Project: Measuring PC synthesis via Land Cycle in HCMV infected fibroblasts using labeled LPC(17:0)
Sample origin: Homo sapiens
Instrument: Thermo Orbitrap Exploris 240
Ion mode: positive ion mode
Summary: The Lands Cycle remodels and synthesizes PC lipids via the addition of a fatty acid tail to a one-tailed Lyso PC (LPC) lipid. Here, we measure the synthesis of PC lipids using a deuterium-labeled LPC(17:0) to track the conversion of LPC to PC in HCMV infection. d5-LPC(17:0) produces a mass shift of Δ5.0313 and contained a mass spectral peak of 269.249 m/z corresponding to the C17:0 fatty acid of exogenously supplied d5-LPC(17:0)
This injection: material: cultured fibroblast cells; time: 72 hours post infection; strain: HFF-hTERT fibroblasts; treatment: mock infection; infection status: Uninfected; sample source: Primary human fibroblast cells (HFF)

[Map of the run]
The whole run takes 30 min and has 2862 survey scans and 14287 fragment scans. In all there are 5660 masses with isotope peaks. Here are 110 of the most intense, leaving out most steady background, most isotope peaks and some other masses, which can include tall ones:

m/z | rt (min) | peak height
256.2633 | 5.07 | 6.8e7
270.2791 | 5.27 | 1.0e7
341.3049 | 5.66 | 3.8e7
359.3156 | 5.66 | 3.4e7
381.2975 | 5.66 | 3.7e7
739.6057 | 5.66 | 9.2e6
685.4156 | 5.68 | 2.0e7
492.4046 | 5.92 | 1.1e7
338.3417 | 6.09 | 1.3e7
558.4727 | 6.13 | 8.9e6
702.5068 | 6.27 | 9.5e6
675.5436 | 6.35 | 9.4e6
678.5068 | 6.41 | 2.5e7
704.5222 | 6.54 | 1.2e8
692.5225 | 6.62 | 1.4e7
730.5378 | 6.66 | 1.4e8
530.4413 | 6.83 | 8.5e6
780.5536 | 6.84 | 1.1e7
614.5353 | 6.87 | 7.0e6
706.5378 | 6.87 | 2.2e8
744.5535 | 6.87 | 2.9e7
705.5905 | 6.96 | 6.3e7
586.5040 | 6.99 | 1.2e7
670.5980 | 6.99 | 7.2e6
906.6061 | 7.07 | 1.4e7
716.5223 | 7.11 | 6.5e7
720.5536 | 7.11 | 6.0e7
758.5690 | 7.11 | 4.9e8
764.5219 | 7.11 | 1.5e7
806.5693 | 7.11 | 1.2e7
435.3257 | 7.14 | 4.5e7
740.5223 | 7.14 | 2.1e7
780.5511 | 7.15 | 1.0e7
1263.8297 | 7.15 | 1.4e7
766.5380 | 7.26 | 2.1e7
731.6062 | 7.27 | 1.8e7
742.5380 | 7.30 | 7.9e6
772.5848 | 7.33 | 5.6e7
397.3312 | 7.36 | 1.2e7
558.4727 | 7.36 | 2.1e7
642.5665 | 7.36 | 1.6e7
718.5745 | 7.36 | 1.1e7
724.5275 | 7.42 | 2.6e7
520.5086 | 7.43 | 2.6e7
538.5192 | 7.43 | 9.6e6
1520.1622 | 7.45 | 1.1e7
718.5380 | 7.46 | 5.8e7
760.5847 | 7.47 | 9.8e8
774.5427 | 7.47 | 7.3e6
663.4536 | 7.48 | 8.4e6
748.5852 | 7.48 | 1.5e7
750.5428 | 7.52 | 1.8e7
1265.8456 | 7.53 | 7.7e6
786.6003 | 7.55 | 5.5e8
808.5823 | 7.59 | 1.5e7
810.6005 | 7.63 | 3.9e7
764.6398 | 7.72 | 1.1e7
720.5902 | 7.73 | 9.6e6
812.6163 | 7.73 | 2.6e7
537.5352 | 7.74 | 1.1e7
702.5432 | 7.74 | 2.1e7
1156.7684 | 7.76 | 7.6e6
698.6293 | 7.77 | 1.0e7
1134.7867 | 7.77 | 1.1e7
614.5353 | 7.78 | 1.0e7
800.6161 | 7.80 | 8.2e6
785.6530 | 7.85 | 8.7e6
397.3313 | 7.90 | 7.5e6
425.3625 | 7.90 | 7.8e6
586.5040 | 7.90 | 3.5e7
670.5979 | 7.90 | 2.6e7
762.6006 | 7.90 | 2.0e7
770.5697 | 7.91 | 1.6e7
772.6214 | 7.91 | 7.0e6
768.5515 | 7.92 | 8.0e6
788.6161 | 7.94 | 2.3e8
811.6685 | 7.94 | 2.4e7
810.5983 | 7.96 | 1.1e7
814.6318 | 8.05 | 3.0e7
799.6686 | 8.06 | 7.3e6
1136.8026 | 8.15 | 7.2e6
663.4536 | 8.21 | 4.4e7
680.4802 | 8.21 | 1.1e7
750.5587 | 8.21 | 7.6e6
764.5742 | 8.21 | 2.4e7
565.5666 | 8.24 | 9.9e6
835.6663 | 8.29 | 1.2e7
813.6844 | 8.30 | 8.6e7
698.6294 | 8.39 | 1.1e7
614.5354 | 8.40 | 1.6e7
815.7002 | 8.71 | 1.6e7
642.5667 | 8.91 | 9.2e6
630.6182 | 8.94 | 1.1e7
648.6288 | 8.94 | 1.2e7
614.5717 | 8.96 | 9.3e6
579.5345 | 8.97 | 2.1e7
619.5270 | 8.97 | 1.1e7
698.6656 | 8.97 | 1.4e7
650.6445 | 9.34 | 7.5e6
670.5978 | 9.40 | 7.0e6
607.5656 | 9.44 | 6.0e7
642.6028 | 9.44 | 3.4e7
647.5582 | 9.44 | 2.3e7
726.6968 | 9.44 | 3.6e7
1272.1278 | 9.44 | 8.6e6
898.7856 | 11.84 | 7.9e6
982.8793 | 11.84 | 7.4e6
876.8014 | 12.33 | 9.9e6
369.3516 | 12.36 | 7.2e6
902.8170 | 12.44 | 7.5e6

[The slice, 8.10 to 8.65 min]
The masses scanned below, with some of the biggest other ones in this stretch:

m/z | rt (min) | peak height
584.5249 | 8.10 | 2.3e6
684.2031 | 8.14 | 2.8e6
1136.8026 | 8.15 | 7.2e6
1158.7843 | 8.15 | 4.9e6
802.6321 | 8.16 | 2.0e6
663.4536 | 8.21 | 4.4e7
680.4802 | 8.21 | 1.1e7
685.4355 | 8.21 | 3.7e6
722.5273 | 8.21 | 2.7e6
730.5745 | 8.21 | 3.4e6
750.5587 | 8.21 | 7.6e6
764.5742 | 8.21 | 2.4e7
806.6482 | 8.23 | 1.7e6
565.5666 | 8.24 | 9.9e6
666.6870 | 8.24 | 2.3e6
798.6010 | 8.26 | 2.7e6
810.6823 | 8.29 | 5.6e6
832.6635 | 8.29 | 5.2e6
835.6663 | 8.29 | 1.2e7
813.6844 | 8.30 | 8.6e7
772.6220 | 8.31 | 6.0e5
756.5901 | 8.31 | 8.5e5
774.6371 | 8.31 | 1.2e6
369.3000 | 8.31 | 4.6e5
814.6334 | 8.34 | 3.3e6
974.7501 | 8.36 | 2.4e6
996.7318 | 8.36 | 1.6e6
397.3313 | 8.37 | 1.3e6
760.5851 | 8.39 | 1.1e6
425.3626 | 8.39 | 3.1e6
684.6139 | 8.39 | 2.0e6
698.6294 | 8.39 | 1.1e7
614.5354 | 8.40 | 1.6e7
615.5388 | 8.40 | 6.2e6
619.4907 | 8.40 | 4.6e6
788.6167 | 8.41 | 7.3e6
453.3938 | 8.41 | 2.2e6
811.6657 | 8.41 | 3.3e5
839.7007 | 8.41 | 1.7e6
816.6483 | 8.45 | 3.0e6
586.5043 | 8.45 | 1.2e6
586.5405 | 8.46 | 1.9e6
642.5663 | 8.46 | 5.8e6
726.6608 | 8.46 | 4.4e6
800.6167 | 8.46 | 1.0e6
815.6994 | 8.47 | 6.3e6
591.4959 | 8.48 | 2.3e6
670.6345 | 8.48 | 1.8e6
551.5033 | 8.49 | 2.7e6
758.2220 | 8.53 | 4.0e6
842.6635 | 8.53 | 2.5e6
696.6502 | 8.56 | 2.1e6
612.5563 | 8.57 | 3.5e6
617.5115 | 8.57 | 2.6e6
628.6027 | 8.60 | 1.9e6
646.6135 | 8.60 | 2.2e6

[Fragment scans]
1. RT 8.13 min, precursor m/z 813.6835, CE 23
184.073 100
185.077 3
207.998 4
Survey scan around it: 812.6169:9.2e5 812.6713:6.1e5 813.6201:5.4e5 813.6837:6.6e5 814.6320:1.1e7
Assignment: Likely formula C47H93N2O6P ([M+H]+, ion C47H94N2O6P+). Likely class: Sphingolipids. The spectrum may be mixed.
Peak assignments: 184.073 = C5H15NO4P+

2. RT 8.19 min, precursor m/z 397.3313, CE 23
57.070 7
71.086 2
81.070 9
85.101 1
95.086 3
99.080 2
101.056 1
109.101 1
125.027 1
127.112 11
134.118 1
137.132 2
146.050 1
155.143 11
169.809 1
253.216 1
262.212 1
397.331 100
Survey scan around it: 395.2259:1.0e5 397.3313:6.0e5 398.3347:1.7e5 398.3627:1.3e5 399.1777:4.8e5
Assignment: Ion formula C24H45O4+; adduct and structure open. Likely class: Fatty Acyls. May be an in-source fragment.
Peak assignments: 57.070 = C4H9+; 71.086 = C5H11+; 81.070 = C6H9+; 85.101 = C6H13+; 95.086 = C7H11+; 99.080 = C6H11O+; 109.101 = C8H13+; 127.112 = C8H15O+; 137.132 = C10H17+; 155.143 = C10H19O+; 253.216 = C16H29O2+ (C8H16O2 lost); 397.331 = C24H45O4+ precursor

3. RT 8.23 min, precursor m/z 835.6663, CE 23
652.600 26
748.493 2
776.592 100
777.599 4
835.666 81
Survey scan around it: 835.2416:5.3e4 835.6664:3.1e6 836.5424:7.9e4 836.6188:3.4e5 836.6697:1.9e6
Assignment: Elutes with scan 1, and together they fit one molecule, C47H93N2O6P, as [M+H]+ there and [M+Na]+ here. [M+Na]+ of SM 42:2;O2, C47H93N2O6P.
Peak assignments: 652.600 = C42H79NNaO2+ (C5H14NO4P lost); 776.592 = C44H84NNaO6P+ (C3H9N lost); 835.666 = C47H93N2NaO6P+ precursor

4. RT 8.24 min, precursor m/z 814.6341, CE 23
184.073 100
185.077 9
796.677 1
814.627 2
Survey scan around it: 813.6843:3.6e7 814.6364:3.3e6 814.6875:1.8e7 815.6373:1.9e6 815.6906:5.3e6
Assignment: Likely formula C46H88NO8P ([M+H]+, ion C46H89NO8P+). Likely class: Glycerophospholipids. This scan alone may not settle the call. The spectrum may be mixed.
Peak assignments: 184.073 = C5H15NO4P+; 814.627 = C46H89NO8P+ precursor

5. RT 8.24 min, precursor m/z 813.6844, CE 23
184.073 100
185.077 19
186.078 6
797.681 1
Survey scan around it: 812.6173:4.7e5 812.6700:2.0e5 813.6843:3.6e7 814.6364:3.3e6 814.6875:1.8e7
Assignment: Comes out with scan 3, and together they fit one molecule, C47H93N2O6P, as [M+Na]+ there and [M+H]+ here. So this ion is probably C47H94N2O6P+.
Peak assignments: 184.073 = C5H15NO4P+

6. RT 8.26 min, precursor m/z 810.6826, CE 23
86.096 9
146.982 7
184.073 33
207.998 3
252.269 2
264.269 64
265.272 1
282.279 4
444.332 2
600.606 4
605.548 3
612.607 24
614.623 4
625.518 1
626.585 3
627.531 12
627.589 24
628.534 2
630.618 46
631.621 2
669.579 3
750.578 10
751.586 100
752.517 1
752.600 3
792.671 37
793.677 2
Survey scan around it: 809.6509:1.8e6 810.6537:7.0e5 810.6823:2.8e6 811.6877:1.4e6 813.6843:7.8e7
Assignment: Fragments are those of a hexosylceramide. Mass fits HexCer 18:1;O2/24:1, C48H91NO8, as [M+H]+. Double-bond positions are not determined.
Peak assignments: 264.269 = C18H34N+; 282.279 = C18H36NO+; 612.607 = C42H78NO+ (C6H14O7 lost); 614.623 = C42H80NO+ (C6H12O7 lost); 630.618 = C42H80NO2+ (C6H12O6 lost); 792.671 = C48H90NO7+ (H2O lost)

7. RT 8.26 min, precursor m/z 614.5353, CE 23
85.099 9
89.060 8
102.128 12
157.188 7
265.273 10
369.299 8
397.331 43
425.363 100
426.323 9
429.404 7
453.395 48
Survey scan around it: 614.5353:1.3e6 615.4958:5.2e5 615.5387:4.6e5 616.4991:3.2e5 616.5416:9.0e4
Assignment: Ion formula C36H72NO6+; adduct and structure open. Likely class: Glycerolipids.
Peak assignments: 369.299 = C22H41O4+; 397.331 = C24H45O4+; 425.363 = C26H49O4+ (C10H23NO2 lost); 453.395 = C28H53O4+ (C8H19NO2 lost)

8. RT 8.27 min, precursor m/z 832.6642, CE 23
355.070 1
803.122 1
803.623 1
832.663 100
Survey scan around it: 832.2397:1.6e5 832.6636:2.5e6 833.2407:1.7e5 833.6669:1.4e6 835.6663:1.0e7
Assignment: Appears at about the same time as scan 6, and together they fit one molecule, C48H91NO8, as [M+H]+ there and [M+Na]+ here. The ion is then C48H91NNaO8+.

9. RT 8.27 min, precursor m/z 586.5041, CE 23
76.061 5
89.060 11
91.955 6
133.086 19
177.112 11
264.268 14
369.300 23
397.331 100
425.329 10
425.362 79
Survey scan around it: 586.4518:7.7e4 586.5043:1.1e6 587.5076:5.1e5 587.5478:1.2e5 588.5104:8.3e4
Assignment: Ion formula probably C34H68NO6+.
Peak assignments: 264.268 = C18H34N+; 369.300 = C22H41O4+; 397.331 = C24H45O4+ (C10H23NO2 lost); 425.362 = C26H49O4+ (C8H19NO2 lost)

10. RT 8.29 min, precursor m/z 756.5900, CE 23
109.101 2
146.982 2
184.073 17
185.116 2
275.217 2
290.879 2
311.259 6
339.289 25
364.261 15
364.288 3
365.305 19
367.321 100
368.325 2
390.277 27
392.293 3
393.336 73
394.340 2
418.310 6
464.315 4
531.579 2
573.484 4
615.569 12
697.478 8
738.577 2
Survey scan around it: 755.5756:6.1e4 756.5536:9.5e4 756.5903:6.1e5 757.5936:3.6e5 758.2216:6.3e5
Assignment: Ion formula C43H83NO7P+; adduct and structure open. Likely class: Glycerophospholipids.
Peak assignments: 184.073 = C5H15NO4P+; 311.259 = C19H35O3+; 339.289 = C21H39O3+; 364.261 = C18H39NO4P+; 365.305 = C23H41O3+; 367.321 = C23H43O3+; 390.277 = C20H41NO4P+; 393.336 = C25H45O3+; 615.569 = C41H75O3+ (C2H8NO4P lost)

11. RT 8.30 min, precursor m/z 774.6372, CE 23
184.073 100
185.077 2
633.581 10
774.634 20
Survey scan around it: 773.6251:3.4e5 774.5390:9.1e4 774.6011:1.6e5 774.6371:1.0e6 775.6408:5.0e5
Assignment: [M+H]+ of PC O-36:1, C44H88NO7P.
Peak assignments: 184.073 = C5H15NO4P+; 633.581 = C41H77O4+; 774.634 = C44H89NO7P+ precursor

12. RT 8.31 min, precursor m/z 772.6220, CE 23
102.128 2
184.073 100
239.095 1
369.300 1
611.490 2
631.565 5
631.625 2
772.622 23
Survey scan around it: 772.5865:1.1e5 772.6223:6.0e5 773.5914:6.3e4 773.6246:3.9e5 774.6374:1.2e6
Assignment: [M+H]+ of PC O-36:2, C44H86NO7P (rule-based lipid annotation). Only the total of carbons and double bonds is known.
Peak assignments: 184.073 = C5H15NO4P+; 631.565 = C41H75O4+; 772.622 = C44H87NO7P+ precursor

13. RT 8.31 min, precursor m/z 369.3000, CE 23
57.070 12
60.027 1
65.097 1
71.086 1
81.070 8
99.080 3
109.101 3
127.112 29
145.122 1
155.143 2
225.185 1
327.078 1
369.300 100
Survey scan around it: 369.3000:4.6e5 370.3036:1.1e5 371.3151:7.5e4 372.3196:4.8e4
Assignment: Ion formula C22H41O4+; adduct and structure open. Likely class: Fatty Acyls. May be an in-source fragment.
Peak assignments: 57.070 = C4H9+; 71.086 = C5H11+; 81.070 = C6H9+; 99.080 = C6H11O+; 109.101 = C8H13+; 127.112 = C8H15O+; 155.143 = C10H19O+; 225.185 = C14H25O2+ (C8H16O2 lost); 369.300 = C22H41O4+ precursor

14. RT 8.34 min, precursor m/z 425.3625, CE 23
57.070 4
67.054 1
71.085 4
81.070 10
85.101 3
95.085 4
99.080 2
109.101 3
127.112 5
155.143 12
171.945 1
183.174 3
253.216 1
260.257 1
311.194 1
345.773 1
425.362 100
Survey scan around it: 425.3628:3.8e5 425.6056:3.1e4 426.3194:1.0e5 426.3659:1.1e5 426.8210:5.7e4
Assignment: Elutes with scan 7, which has this ion among its fragments, so it may be a piece broken off in the ion source. Going by this scan only: Ion formula C26H49O4+; adduct and structure open. May be an in-source fragment.
Peak assignments: 57.070 = C4H9+; 67.054 = C5H7+; 71.085 = C5H11+; 81.070 = C6H9+; 85.101 = C6H13+; 95.085 = C7H11+; 99.080 = C6H11O+; 109.101 = C8H13+; 127.112 = C8H15O+; 155.143 = C10H19O+; 183.174 = C12H23O+; 253.216 = C16H29O2+ (C10H20O2 lost); 425.362 = C26H49O4+ precursor

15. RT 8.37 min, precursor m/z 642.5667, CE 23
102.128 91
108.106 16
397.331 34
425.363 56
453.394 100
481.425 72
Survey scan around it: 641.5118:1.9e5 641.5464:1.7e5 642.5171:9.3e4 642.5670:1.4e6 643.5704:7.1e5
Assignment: Ion formula C38H76NO6+; adduct and structure open. Likely class: Glycerolipids.
Peak assignments: 397.331 = C24H45O4+; 425.363 = C26H49O4+; 453.394 = C28H53O4+ (C10H23NO2 lost); 481.425 = C30H57O4+ (C8H19NO2 lost)

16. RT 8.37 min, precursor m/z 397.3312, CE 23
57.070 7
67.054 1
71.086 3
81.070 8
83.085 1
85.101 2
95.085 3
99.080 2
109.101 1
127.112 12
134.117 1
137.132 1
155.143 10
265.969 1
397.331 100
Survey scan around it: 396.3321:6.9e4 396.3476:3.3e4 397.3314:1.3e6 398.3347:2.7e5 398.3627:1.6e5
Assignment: Ion formula C24H45O4+; adduct and structure open. Likely class: Fatty Acyls.
Peak assignments: 57.070 = C4H9+; 67.054 = C5H7+; 71.086 = C5H11+; 81.070 = C6H9+; 83.085 = C6H11+; 85.101 = C6H13+; 95.085 = C7H11+; 99.080 = C6H11O+; 109.101 = C8H13+; 127.112 = C8H15O+; 137.132 = C10H17+; 155.143 = C10H19O+; 397.331 = C24H45O4+ precursor

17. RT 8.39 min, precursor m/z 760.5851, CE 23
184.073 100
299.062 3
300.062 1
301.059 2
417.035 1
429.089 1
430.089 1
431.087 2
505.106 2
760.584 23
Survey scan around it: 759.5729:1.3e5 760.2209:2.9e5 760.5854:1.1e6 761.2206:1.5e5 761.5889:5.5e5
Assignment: Level 3: PC 34:1 | C42H82NO8P | [M+H]+.
Peak assignments: 184.073 = C5H15NO4P+; 760.584 = C42H83NO8P+ precursor

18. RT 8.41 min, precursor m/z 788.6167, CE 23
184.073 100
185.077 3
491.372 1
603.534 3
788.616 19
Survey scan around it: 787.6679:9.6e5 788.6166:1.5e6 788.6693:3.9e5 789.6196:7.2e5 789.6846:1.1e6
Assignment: [M+H]+ of PC 36:1, C44H86NO8P.
Peak assignments: 184.073 = C5H15NO4P+; 788.616 = C44H87NO8P+ precursor

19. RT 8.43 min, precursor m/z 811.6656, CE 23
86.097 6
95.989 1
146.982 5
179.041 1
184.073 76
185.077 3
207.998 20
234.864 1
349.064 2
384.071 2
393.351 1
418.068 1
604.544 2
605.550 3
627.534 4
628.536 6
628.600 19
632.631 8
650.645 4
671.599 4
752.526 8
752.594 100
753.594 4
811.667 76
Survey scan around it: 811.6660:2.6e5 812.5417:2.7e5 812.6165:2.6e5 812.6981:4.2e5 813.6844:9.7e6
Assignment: Likely the lipid SM 42:3;O2 (C47H91N2O6P, [M+H]+). This scan alone may not settle the call.
Peak assignments: 86.097 = C5H12N+; 184.073 = C5H15NO4P+; 752.594 = C44H83NO6P+ (C3H9N lost); 811.667 = C47H92N2O6P+ precursor

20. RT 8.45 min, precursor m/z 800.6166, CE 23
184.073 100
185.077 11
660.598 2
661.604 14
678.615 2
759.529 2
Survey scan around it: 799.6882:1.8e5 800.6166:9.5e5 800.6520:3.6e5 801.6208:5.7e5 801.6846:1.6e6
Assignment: Ion formula C45H87NO8P+; adduct and structure open. Likely class: Glycerophospholipids.
Peak assignments: 184.073 = C5H15NO4P+

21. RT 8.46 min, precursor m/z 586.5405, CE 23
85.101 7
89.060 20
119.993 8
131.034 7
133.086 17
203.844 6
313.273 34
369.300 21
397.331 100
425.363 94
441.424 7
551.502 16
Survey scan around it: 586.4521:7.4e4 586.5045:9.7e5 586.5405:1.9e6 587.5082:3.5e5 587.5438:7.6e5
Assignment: Level 3: DG 16:0_16:0 | C35H68O5 | [M+NH4]+. Branching and the place of the chain on the backbone are not determined.
Peak assignments: 85.101 = C6H13+; 131.034 = C5H7O4+; 313.273 = C19H37O3+; 551.502 = C35H67O4+ (H2O + NH3 lost)

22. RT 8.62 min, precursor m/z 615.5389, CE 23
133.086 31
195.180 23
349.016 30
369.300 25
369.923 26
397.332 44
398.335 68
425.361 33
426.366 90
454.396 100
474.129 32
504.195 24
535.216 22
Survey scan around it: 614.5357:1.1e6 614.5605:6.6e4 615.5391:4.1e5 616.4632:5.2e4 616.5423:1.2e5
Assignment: Ion formula C36H72NO6+; adduct and structure open. The selected precursor is its M+1 isotope peak.

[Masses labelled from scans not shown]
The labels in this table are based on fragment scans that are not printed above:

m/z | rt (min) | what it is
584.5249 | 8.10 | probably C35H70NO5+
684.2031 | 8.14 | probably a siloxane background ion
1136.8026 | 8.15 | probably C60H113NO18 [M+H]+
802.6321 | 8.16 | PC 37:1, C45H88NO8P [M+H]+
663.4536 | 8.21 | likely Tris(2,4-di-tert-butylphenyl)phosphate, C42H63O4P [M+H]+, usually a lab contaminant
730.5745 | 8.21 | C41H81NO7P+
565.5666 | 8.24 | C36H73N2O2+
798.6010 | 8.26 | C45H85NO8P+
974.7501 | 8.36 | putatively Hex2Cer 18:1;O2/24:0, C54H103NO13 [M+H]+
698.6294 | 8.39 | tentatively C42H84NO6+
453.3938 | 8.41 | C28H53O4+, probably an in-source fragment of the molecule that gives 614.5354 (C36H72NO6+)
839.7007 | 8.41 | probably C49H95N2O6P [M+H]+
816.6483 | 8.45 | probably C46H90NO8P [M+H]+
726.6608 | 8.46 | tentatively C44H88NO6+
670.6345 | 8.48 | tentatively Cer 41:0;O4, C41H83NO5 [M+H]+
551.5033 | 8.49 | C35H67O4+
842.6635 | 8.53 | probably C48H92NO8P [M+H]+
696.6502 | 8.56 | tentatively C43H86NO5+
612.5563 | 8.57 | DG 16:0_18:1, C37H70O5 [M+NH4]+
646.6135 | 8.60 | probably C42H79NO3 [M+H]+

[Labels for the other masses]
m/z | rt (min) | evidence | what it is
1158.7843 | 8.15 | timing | probably [M+Na]+ of the molecule that gives 1136.8026 (C60H113NO18)
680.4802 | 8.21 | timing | probably [M+NH4]+ of the molecule that gives 663.4536 (likely Tris(2,4-di-tert-butylphenyl)phosphate), usually a lab contaminant
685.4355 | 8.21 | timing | probably [M+Na]+ of the molecule that gives 663.4536 (likely Tris(2,4-di-tert-butylphenyl)phosphate), usually a lab contaminant
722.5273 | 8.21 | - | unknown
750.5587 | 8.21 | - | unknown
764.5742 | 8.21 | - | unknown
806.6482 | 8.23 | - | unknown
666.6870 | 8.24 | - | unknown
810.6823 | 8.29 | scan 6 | HexCer 18:1;O2/24:1, C48H91NO8 [M+H]+
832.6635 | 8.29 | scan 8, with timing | probably [M+Na]+ of the molecule that gives 810.6823 (HexCer 18:1;O2/24:1)
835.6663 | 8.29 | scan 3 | SM 42:2;O2, C47H93N2O6P [M+Na]+
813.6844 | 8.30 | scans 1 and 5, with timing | probably [M+H]+ of the molecule that gives 835.6663 (SM 42:2;O2)
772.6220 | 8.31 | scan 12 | PC O-36:2, C44H86NO7P [M+H]+
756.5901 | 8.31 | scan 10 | C43H83NO7P+
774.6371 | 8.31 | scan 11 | PC O-36:1, C44H88NO7P [M+H]+
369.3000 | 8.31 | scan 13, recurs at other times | C22H41O4+ (perhaps background, or a peak's tail)
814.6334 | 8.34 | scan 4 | probably C46H88NO8P [M+H]+ (the spectrum may be mixed)
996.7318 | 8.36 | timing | probably [M+Na]+ of the molecule that gives 974.7501 (putatively Hex2Cer 18:1;O2/24:0)
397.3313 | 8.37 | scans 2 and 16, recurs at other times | C24H45O4+ (perhaps background, or a peak's tail)
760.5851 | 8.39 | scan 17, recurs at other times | PC 34:1, C42H82NO8P [M+H]+ (perhaps background, or a peak's tail)
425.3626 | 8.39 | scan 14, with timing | C26H49O4+, probably an in-source fragment of the molecule that gives 614.5354 (C36H72NO6+)
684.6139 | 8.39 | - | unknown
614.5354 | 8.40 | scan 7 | C36H72NO6+
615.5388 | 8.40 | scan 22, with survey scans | probably an isotope peak of 614.5354
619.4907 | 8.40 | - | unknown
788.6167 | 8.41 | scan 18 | PC 36:1, C44H86NO8P [M+H]+
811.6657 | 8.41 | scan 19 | likely SM 42:3;O2, C47H91N2O6P [M+H]+
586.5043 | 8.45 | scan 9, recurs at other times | tentatively C34H68NO6+ (perhaps background, or a peak's tail)
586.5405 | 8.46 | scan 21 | DG 16:0_16:0, C35H68O5 [M+NH4]+
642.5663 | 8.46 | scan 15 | C38H76NO6+
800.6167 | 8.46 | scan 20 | C45H87NO8P+
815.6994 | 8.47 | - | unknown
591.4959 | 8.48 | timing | probably [M+Na]+ of the molecule that gives 586.5405 (DG 16:0_16:0)
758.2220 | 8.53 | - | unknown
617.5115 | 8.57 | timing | probably [M+Na]+ of the molecule that gives 612.5563 (DG 16:0_18:1)
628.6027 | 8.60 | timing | probably [M+H-H2O]+ of the molecule that gives 646.6135 (C42H79NO3)

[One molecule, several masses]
- At 8.15 min, 2 masses probably come from one molecule, C60H113NO18: 1136.8026 [M+H]+ and 1158.7843 [M+Na]+.
- At 8.21 min, 3 masses probably come from one molecule, likely Tris(2,4-di-tert-butylphenyl)phosphate (C42H63O4P), usually a lab contaminant: 663.4536 [M+H]+, 685.4355 [M+Na]+ and 680.4802 [M+NH4]+.
- At 8.29 min, 2 masses probably come from one molecule, SM 42:2;O2 (C47H93N2O6P): 835.6663 [M+Na]+ and 813.6844 [M+H]+.
- At 8.29 min, 2 masses probably come from one molecule, HexCer 18:1;O2/24:1 (C48H91NO8): 810.6823 [M+H]+ and 832.6635 [M+Na]+.
- At 8.36 min, 2 masses probably come from one molecule, putatively Hex2Cer 18:1;O2/24:0 (C54H103NO13): 974.7501 [M+H]+ and 996.7318 [M+Na]+.
- At 8.46 min, 2 masses probably come from one molecule, DG 16:0_16:0 (C35H68O5): 586.5405 [M+NH4]+ and 591.4959 [M+Na]+.
- At 8.57 min, 2 masses probably come from one molecule, DG 16:0_18:1 (C37H70O5): 612.5563 [M+NH4]+ and 617.5115 [M+Na]+.
- At 8.60 min, 2 masses probably come from one molecule, C42H79NO3: 646.6135 [M+H]+ and 628.6027 [M+H-H2O]+.